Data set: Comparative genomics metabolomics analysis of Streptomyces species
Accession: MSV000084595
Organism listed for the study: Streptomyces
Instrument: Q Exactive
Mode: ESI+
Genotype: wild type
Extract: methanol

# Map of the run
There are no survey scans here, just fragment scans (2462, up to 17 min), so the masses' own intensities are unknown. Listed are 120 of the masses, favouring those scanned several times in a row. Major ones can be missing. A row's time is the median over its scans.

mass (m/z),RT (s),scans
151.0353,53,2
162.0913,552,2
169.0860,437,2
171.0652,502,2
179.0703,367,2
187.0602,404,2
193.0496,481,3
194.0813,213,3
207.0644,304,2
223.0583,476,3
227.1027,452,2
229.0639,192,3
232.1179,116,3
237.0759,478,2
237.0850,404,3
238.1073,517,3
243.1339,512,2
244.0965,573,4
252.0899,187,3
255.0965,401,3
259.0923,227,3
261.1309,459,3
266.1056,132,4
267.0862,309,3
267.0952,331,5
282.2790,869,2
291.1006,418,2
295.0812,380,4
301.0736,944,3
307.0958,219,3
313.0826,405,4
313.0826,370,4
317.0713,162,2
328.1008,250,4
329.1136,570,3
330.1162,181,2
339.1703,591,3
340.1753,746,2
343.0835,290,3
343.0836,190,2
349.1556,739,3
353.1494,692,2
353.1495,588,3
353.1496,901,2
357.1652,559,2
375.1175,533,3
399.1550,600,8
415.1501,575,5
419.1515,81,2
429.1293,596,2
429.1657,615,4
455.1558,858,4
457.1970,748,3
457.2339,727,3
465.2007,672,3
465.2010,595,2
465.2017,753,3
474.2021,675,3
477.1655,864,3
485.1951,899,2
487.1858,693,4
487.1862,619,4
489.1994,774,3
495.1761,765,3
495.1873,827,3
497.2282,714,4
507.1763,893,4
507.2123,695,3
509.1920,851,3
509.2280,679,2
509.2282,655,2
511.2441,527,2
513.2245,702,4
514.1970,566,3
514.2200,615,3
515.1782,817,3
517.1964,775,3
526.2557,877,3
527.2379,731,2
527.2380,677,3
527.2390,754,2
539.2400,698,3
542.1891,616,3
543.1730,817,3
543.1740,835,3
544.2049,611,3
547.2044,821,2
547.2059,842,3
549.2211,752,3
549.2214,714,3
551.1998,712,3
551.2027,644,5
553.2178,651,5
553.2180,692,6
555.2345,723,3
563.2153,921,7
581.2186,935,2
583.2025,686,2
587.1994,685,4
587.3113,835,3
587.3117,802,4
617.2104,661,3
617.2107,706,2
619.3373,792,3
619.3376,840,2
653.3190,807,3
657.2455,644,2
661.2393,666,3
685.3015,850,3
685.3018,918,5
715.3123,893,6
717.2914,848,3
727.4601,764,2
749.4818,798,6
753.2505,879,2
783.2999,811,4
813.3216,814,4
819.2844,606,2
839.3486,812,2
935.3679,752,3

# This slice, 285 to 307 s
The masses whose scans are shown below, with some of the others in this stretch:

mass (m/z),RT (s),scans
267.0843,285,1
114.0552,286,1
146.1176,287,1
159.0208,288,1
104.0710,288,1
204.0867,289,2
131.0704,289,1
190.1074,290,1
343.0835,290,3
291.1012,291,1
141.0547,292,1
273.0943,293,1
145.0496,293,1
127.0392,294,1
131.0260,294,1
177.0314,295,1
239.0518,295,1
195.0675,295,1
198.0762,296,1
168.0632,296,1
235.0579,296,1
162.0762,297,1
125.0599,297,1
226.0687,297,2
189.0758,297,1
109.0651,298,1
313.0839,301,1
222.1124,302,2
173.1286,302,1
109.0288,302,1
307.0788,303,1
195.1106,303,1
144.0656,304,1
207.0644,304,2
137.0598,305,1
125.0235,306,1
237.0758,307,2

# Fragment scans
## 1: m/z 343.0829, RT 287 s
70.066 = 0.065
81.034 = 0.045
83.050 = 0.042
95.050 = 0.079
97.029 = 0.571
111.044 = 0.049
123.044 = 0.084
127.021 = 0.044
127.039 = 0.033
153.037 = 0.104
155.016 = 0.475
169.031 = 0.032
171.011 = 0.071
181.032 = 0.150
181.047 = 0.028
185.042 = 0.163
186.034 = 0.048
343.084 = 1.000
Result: Small ions: 127.039 C6H7O3+, 123.044 C7H7O2+, 111.044 C6H7O2+, 97.029 C5H5O2+, 95.050 C6H7O+, 83.050 C5H7O+, 81.034 C5H5O+, 70.066 C4H8N+. No confident formula. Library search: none.

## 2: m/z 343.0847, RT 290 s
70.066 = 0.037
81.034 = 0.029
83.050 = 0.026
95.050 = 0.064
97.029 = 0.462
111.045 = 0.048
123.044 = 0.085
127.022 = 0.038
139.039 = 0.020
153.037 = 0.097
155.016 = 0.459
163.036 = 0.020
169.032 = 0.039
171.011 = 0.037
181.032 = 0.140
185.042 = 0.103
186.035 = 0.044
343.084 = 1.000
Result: Precursor loses C6H10O5 to 181.032. Formula candidates: C15H19O7S+ 0.87. Top candidate: [M+H]+ of C15H18O7S. Under C15H19O7S+: fragment formulas: 185.042 C12H9S+, 181.032 C9H9O2S+, 171.011 C7H7O3S+, 169.032 C8H9O2S+, 155.016 C7H7O2S+, 153.037 C8H9OS+, 139.039 C7H7O3+, 127.022 C6H7OS+, 123.044 C7H7O2+, 111.045 C6H7O2+, 97.029 C5H5O2+, 95.050 C6H7O+, 83.050 C5H7O+, 81.034 C5H5O+. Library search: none.

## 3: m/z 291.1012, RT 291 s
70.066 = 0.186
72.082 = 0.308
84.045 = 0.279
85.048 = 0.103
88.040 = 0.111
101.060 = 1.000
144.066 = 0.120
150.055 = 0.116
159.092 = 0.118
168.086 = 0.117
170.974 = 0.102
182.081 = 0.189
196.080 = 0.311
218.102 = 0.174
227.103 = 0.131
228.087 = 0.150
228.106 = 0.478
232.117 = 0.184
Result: Likely formula C11H20N2O6S ([M+H-H2O]+, ion C11H19N2O5S+). Confidence 0.75. Likely class: Carboxylic acids and derivatives. A better scan would help confirm this.
Chance of each structure for C11H20N2O6S [M+H-H2O]+: COC(=O)C(CC[S+](C)[O-])NC(=O)C(N)CCC(=O)O (in silico), p=11% | something else, p=89%
Peaks: m/z 228.087 C10H14NO5+ (CH5NS lost) | m/z 227.103 C10H15N2O4+ (CH4OS lost) | m/z 218.102 C9H16NO5+ (C2H3NS lost) | m/z 196.080 C10H14NOS+ (CH5NO4 lost) | m/z 182.081 C9H12NO3+ | m/z 159.092 C10H11N2+ | m/z 150.055 C8H8NO2+ | m/z 144.066 C6H10NO3+ | m/z 101.060 C5H9O2+ | m/z 88.040 C3H6NO2+ | m/z 84.045 C4H6NO+ | m/z 72.082 C4H10N+ | m/z 70.066 C4H8N+

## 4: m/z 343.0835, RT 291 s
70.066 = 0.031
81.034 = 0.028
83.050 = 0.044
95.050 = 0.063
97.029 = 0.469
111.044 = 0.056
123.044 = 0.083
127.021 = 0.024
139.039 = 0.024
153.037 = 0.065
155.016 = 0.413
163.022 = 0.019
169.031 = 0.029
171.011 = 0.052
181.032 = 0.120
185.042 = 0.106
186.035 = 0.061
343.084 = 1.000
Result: Precursor loses C6H10O5 to 181.032. Small ions: 139.039 C7H7O3+, 123.044 C7H7O2+, 111.044 C6H7O2+, 97.029 C5H5O2+, 95.050 C6H7O+, 81.034 C5H5O+, 70.066 C4H8N+. No confident formula. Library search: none.

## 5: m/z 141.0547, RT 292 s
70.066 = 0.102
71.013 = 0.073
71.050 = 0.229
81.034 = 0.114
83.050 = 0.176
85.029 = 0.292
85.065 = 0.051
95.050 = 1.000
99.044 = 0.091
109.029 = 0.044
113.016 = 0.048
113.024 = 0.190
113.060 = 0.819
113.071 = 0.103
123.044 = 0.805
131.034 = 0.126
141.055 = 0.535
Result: Precursor loses H2O to 123.044, CO to 113.060, C2H4 to 113.024, CH2O2 to 95.050. Small ions: 123.044 C7H7O2+, 113.060 C6H9O2+, 113.024 C5H5O3+, 99.044 C5H7O2+, 95.050 C6H7O+, 85.065 C5H9O+, 85.029 C4H5O2+, 83.050 C5H7O+, 81.034 C5H5O+. No confident formula. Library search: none.

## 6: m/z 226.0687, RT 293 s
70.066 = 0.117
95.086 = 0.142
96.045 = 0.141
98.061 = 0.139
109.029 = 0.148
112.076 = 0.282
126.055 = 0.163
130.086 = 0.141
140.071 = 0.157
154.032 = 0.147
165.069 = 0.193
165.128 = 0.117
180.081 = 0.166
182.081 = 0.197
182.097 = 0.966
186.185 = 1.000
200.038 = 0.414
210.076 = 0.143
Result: Composition C8H13NNaO5+; not identified further. Another ion of the same compound would help confirm this. Some main peaks are unassigned, so the spectrum may be mixed.

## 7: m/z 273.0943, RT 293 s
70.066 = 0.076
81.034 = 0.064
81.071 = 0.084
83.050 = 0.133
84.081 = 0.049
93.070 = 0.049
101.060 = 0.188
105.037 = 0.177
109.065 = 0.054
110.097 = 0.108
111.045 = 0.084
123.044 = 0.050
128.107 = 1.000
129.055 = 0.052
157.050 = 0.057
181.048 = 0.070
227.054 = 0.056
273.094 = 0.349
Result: Small ions: 129.055 C6H9O3+, 111.045 C6H7O2+, 110.097 C7H12N+, 109.065 C7H9O+, 101.060 C5H9O2+. No confident formula. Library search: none.

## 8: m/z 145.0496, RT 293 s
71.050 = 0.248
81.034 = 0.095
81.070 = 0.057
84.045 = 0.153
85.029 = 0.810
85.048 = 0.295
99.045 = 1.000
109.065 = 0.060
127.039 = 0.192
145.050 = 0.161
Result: Composition C6H9O4+; not identified further. Confidence 1.00.
Peaks: m/z 145.050 precursor | m/z 127.039 C6H7O3+ (H2O lost) | m/z 99.045 C5H7O2+ (CH2O2 lost) | m/z 85.029 C4H5O2+ (C2H4O2 lost) | m/z 81.034 C5H5O+ (CH2O2 + H2O lost) | m/z 71.050 C4H7O+ (C2H2O3 lost)

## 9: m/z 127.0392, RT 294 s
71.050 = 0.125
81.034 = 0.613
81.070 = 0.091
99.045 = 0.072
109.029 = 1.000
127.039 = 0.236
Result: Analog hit: Terrein | CCCC1CC(=O)C(=O)C1=O | [M+H]+ | delta -28.0313 | -C2H4. Formula C6H6O3, [M+H]+. The link is tentative.
Peaks: m/z 127.039 precursor | m/z 109.029 C6H5O2+ (H2O lost) | m/z 99.045 C5H7O2+ (CO lost) | m/z 81.034 C5H5O+ (CH2O2 lost)

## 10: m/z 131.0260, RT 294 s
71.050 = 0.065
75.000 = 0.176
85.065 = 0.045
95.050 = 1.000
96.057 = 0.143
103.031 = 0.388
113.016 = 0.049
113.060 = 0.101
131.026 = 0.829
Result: Likely formula C6H7ClO ([M+H]+, ion C6H8ClO+). Confidence 0.72.
Peaks: m/z 131.026 precursor | m/z 113.016 C6H6Cl+ (H2O lost) | m/z 103.031 C5H8Cl+ (CO lost) | m/z 95.050 C6H7O+ (HCl lost) | m/z 75.000 C3H4Cl+ (C3H4O lost) | m/z 71.050 C4H7O+ (C2HCl lost)

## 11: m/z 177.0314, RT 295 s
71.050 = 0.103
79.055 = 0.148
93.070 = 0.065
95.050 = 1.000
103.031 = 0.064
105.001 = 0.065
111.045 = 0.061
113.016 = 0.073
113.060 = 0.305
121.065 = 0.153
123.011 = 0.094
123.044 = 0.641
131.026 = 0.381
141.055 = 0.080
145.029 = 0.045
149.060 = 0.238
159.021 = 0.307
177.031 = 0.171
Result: Likely formula C7H9ClO3 ([M+H]+, ion C7H10ClO3+). Confidence 0.91.
Chance of each structure for C7H9ClO3 [M+H]+: 6-chloro-4,5-dihydroxy-2-methylcyclohex-2-en-1-one, CC1=CC(O)C(O)C(Cl)C1=O, p=26% | Terrestrol K, CC1C(=O)C(Cl)=CC(O)C1O, p=3% | CC1=CC(=O)C(Cl)C(O)C1O (in silico), p=3% | CC1=CC(=O)C(O)C(O)C1Cl (in silico), p=3% | something else, p=65%
Peaks: m/z 177.031 precursor | m/z 159.021 C7H8ClO2+ (H2O lost) | m/z 141.055 C7H9O3+ (HCl lost) | m/z 131.026 C6H8ClO+ (CH2O2 lost) | m/z 123.044 C7H7O2+ | m/z 113.060 C6H9O2+ (CHClO lost) | m/z 113.016 C6H6Cl+ (CH2O2 + H2O lost) | m/z 111.045 C6H7O2+ (CH3ClO lost) | m/z 103.031 C5H8Cl+ (C2H2O3 lost) | m/z 95.050 C6H7O+ (CH3ClO2 lost) | m/z 79.055 C6H7+ (CH3ClO3 lost) | m/z 71.050 C4H7O+

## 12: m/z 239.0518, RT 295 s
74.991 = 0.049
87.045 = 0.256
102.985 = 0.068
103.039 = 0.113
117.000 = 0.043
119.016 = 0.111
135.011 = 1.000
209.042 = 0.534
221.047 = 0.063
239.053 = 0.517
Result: Precursor loses CH2O to 209.042. Formula candidates: C7H15N2O3S2+ 0.57. Top candidate: [M+H]+ of C7H14N2O3S2. Under C7H15N2O3S2+: peaks explained: 209.042 C6H13N2O2S2+, 135.011 C4H7O3S+, 119.016 C4H7O2S+, 117.000 C4H5O2S+, 103.039 C4H7O3+, 102.985 C3H3O2S+, 87.045 C4H7O2+, 74.991 C2H3OS+. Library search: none.

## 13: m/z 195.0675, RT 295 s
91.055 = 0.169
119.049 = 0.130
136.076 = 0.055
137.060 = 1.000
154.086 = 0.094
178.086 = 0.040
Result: Small ions: 91.055 C7H7+. No confident formula. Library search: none.

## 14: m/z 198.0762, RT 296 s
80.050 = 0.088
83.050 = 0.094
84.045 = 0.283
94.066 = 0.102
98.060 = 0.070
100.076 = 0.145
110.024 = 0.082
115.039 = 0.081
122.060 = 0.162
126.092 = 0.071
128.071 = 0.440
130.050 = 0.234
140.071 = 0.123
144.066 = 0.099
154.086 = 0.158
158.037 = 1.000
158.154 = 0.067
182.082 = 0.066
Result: Likely formula C9H11NO4 ([M+H]+, ion C9H12NO4+). Confidence 0.83.
Peaks: m/z 154.086 C8H12NO2+ (CO2 lost) | m/z 144.066 C6H10NO3+ (C3H2O lost) | m/z 140.071 C7H10NO2+ (C2H2O2 lost) | m/z 130.050 C5H8NO3+ (C4H4O lost) | m/z 128.071 C6H10NO2+ (C3H2O2 lost) | m/z 126.092 C7H12NO+ (C2O3 lost) | m/z 122.060 C7H8NO+ (C2H4O3 lost) | m/z 115.039 C5H7O3+ (C4H5NO lost) | m/z 110.024 C5H4NO2+ (C4H8O2 lost) | m/z 100.076 C5H10NO+ (C4H2O3 lost) | m/z 98.060 C5H8NO+ | m/z 94.066 C6H8N+ | m/z 84.045 C4H6NO+ | m/z 83.050 C5H7O+ | m/z 80.050 C5H6N+

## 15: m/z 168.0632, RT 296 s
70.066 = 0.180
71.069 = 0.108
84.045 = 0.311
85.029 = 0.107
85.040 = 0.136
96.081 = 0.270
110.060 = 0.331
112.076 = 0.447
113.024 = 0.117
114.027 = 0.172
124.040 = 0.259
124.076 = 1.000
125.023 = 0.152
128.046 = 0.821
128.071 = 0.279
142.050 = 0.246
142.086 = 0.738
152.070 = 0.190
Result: Composition C6H11NNaO3+; not identified further. Another ion of the same compound would help confirm this.

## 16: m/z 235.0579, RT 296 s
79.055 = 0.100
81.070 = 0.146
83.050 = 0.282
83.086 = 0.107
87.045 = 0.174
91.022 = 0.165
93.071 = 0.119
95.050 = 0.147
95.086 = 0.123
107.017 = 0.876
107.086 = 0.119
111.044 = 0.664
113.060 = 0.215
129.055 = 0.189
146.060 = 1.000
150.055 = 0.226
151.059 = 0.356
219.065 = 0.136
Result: Small ions: 129.055 C6H9O3+, 113.060 C6H9O2+, 111.044 C6H7O2+, 107.086 C8H11+, 95.086 C7H11+, 87.045 C4H7O2+, 81.070 C6H9+. No confident formula. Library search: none.

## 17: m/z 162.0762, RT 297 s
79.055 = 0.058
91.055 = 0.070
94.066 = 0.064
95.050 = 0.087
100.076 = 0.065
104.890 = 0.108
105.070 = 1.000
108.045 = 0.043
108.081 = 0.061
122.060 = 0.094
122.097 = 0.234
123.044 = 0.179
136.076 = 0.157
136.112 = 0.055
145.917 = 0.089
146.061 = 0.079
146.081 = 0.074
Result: Tentative composition C6H12NO4+. Another ion of the same compound would help confirm this. Some main peaks are unassigned, so the spectrum may be mixed.

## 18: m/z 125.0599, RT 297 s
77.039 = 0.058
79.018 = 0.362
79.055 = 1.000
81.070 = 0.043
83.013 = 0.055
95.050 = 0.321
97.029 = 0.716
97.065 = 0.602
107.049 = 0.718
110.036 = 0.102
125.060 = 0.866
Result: Composition C7H9O2+; not identified further. Confidence 1.00.
Peaks: m/z 125.060 precursor | m/z 110.036 C6H6O2+• | m/z 107.049 C7H7O+ (H2O lost) | m/z 97.065 C6H9O+ (CO lost) | m/z 97.029 C5H5O2+ (C2H4 lost) | m/z 95.050 C6H7O+ (CH2O lost) | m/z 83.013 C4H3O2+ (C3H6 lost) | m/z 81.070 C6H9+ (CO2 lost) | m/z 79.055 C6H7+ (CH2O2 lost) | m/z 79.018 C5H3O+ (C2H6O lost) | m/z 77.039 C6H5+ (CH4O2 lost)

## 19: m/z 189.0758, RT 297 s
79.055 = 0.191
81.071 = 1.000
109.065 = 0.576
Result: Likely formula C8H12O5 ([M+H]+, ion C8H13O5+). Confidence 0.82.
Chance of each structure for C8H12O5 [M+H]+: CC1OC2COC(=O)OC2C1(C)O, p=10% | O=C(O)OC1COC2OCCCC12, p=5% | CC1OC(O)CC2(C)OC(=O)OC12, p=4% | something else, p=81%
Peaks: m/z 109.065 C7H9O+ (CH4O4 lost) | m/z 81.071 C6H9+ | m/z 79.055 C6H7+

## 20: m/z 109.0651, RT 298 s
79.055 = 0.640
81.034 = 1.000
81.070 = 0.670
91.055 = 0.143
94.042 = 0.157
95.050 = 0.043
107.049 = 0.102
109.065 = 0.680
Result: Composition C7H9O+; not identified further. Confidence 1.00.
Peaks: m/z 109.065 precursor | m/z 95.050 C6H7O+ (CH2 lost) | m/z 94.042 C6H6O+• | m/z 91.055 C7H7+ (H2O lost) | m/z 81.070 C6H9+ (CO lost) | m/z 81.034 C5H5O+ (C2H4 lost) | m/z 79.055 C6H7+ (CH2O lost)

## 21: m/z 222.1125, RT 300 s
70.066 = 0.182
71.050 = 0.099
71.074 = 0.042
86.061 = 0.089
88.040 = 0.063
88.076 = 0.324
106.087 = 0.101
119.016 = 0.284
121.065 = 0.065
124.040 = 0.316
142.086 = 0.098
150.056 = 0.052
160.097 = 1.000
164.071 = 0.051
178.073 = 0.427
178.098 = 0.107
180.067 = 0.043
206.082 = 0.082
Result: Tentative composition C12H16NO3+.

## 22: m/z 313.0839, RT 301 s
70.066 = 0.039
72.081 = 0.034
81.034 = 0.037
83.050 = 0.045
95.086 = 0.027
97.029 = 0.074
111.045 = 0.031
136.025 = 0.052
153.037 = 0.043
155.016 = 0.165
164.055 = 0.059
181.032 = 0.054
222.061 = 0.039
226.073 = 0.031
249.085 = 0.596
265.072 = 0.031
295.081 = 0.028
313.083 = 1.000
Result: Small ions: 111.045 C6H7O2+, 97.029 C5H5O2+, 83.050 C5H7O+. No confident formula. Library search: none.

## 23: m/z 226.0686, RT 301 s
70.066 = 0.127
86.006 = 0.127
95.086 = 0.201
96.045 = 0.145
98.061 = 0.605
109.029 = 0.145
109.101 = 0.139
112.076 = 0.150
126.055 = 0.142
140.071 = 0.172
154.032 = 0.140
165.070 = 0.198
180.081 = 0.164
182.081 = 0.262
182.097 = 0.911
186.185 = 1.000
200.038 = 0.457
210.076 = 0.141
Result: Composition C8H13NNaO5+; not identified further. Another ion of the same compound would help confirm this. Some main peaks are unassigned, so the spectrum may be mixed.

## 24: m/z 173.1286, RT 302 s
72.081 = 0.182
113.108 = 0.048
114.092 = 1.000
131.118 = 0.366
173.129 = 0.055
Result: [M+H]+, C8H16N2O2, CC(=O)NCCCCNC(C)=O, N-(4-acetamidobutyl)acetamide [level 2].
Peaks: m/z 173.129 precursor | m/z 131.118 C6H15N2O+ (C2H2O lost) | m/z 114.092 C6H12NO+ from *CCCCNC(C)=O | m/z 113.108 C6H13N2+ (C2H4O2 lost) | m/z 72.081 C4H10N+

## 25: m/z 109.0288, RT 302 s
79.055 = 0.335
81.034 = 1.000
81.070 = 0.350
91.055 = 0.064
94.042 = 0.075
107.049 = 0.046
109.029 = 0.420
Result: Tentative composition C6H5O2+. Possibly formed in the source. Confidence 0.89.
Peaks: m/z 109.029 precursor | m/z 81.034 C5H5O+ (CO lost)

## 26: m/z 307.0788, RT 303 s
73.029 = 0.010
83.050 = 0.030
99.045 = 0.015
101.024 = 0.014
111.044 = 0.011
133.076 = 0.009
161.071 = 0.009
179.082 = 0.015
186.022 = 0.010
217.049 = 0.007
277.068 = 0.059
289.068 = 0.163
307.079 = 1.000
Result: Precursor loses H2O to 289.068, CH2O to 277.068. Small ions: 133.076 C8H9N2+, 111.044 C6H7O2+, 101.024 C4H5O3+, 99.045 C5H7O2+, 83.050 C5H7O+, 73.029 C3H5O2+. Formula candidates: C13H16NaO7+ 0.42; C8H20O10P+ 0.33; C11H11N6O5+ 0.25. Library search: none.

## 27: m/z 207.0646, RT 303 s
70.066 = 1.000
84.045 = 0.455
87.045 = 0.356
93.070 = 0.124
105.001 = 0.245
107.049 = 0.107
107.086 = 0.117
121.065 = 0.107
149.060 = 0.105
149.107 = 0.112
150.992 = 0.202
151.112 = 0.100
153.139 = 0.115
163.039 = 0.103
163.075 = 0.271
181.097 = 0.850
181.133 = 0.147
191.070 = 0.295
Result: Precursor loses CO2 to 163.075, C3H2O3 to 121.065. Small ions: 121.065 C8H9O+, 107.086 C8H11+, 107.049 C7H7O+, 93.070 C7H9+, 87.045 C4H7O2+, 84.045 C4H6NO+. No confident formula. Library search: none.

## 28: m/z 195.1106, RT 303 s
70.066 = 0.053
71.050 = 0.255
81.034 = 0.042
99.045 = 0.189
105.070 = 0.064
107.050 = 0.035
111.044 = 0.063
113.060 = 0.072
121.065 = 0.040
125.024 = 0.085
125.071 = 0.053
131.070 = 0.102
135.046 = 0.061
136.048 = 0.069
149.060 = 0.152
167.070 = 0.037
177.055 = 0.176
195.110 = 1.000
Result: Appears at about the same time as scan 24, and together they fit one molecule, C8H16N2O2, as [M+H]+ there and [M+Na]+ here. Likely N-(4-acetamidobutyl)acetamide, CC(=O)NCCCCNC(C)=O (C8H16N2O2, [M+Na]+). Confidence 0.71. Likely class: Carboxylic acids and derivatives. Another ion of the same compound would help confirm this.
Peaks: m/z 195.110 precursor | m/z 125.071 C6H9N2O+ | m/z 121.065 C8H9O+ | m/z 113.060 C6H9O2+ (C2H7N2Na lost) | m/z 111.044 C6H7O2+ | m/z 107.050 C7H7O+ | m/z 105.070 C8H9+ | m/z 99.045 C5H7O2+ (C3H9N2Na lost) | m/z 81.034 C5H5O+ | m/z 71.050 C4H7O+ | m/z 70.066 C4H8N+

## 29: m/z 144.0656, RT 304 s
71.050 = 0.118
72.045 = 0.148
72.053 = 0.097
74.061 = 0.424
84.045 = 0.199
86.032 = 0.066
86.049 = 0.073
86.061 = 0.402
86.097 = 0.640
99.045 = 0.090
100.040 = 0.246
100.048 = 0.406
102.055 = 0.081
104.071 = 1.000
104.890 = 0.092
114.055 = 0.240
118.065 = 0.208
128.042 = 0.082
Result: Composition C6H10NO3+; not identified further. A better scan would help confirm this. Confidence 0.97.
Peaks: m/z 114.055 C5H8NO2+ (CH2O lost) | m/z 102.055 C4H8NO2+ (C2H2O lost) | m/z 100.040 C4H6NO2+ (C2H4O lost) | m/z 99.045 C5H7O2+ (CH3NO lost) | m/z 86.061 C4H8NO+ (C2H2O2 lost) | m/z 84.045 C4H6NO+ (C2H4O2 lost) | m/z 74.061 C3H8NO+ (C3H2O2 lost) | m/z 72.045 C3H6NO+ (C3H4O2 lost) | m/z 71.050 C4H7O+ (C2H3NO2 lost)

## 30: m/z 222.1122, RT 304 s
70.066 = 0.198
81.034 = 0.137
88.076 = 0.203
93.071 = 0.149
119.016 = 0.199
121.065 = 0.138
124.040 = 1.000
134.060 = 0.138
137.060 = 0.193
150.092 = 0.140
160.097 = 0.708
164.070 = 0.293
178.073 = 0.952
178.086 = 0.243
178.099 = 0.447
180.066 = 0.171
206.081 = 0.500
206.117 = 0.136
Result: Tentative composition C12H16NO3+. Confidence 0.77.
Peaks: m/z 206.081 C11H12NO3+ (CH4 lost) | m/z 180.066 C9H10NO3+ (C3H6 lost) | m/z 178.099 C11H14O2+• | m/z 178.086 C10H12NO2+ (C2H4O lost) | m/z 150.092 C9H12NO+ (C3H4O2 lost) | m/z 137.060 C8H9O2+ (C4H7NO lost) | m/z 134.060 C8H8NO+ (C4H8O2 lost) | m/z 124.040 C6H6NO2+ (C6H10O lost) | m/z 121.065 C8H9O+ | m/z 93.071 C7H9+ | m/z 88.076 C4H10NO+ | m/z 81.034 C5H5O+ | m/z 70.066 C4H8N+

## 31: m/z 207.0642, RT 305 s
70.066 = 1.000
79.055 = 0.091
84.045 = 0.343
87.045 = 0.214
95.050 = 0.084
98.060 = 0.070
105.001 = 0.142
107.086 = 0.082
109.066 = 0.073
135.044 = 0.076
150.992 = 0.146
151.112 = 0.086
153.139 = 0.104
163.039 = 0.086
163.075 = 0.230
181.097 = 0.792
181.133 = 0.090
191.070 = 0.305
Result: Precursor loses CO2 to 163.075. Small ions: 107.086 C8H11+, 98.060 C5H8NO+, 84.045 C4H6NO+, 79.055 C6H7+. No confident formula. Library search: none.

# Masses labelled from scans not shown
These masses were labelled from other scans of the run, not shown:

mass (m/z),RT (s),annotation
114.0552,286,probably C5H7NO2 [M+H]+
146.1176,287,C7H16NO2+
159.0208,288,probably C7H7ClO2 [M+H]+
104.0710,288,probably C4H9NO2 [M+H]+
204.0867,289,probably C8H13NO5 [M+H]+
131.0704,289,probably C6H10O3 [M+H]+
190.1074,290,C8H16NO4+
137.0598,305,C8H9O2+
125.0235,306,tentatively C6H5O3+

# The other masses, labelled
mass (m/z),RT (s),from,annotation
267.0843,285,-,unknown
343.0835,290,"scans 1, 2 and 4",unknown
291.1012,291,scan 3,probably C11H20N2O6S [M+H-H2O]+
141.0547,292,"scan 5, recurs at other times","unknown (perhaps background, or a peak's tail)"
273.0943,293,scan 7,unknown
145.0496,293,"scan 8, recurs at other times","C6H9O4+ (perhaps background, or a peak's tail)"
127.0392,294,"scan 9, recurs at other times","probably C6H6O3 [M+H]+ (perhaps background, or a peak's tail)"
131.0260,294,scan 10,probably C6H7ClO [M+H]+
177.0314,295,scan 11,probably C7H9ClO3 [M+H]+
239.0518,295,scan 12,unknown
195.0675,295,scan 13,unknown
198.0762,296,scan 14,probably C9H11NO4 [M+H]+
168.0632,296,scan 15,probably C6H11NNaO3+
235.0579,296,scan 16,unknown
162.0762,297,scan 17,tentatively C6H12NO4+ (the spectrum may be mixed)
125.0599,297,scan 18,C7H9O2+
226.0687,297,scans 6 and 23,probably C8H13NNaO5+ (the spectrum may be mixed)
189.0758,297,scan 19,probably C8H12O5 [M+H]+
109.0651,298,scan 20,C7H9O+
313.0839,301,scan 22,unknown
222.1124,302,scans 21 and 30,tentatively C12H16NO3+
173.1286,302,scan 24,"putatively N-(4-acetamidobutyl)acetamide, C8H16N2O2 [M+H]+"
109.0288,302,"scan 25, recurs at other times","tentatively C6H5O2+ (perhaps background, or a peak's tail)"
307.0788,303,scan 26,unknown
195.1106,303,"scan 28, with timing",probably [M+Na]+ of the molecule that gives 173.1286 (putatively N-(4-acetamidobutyl)acetamide)
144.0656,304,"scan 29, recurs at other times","probably C6H10NO3+ (perhaps background, or a peak's tail)"
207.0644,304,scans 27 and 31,unknown
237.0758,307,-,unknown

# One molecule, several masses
- At 302 s, 2 masses probably come from one molecule, putatively N-(4-acetamidobutyl)acetamide (C8H16N2O2): 173.1286 [M+H]+ and 195.1106 [M+Na]+.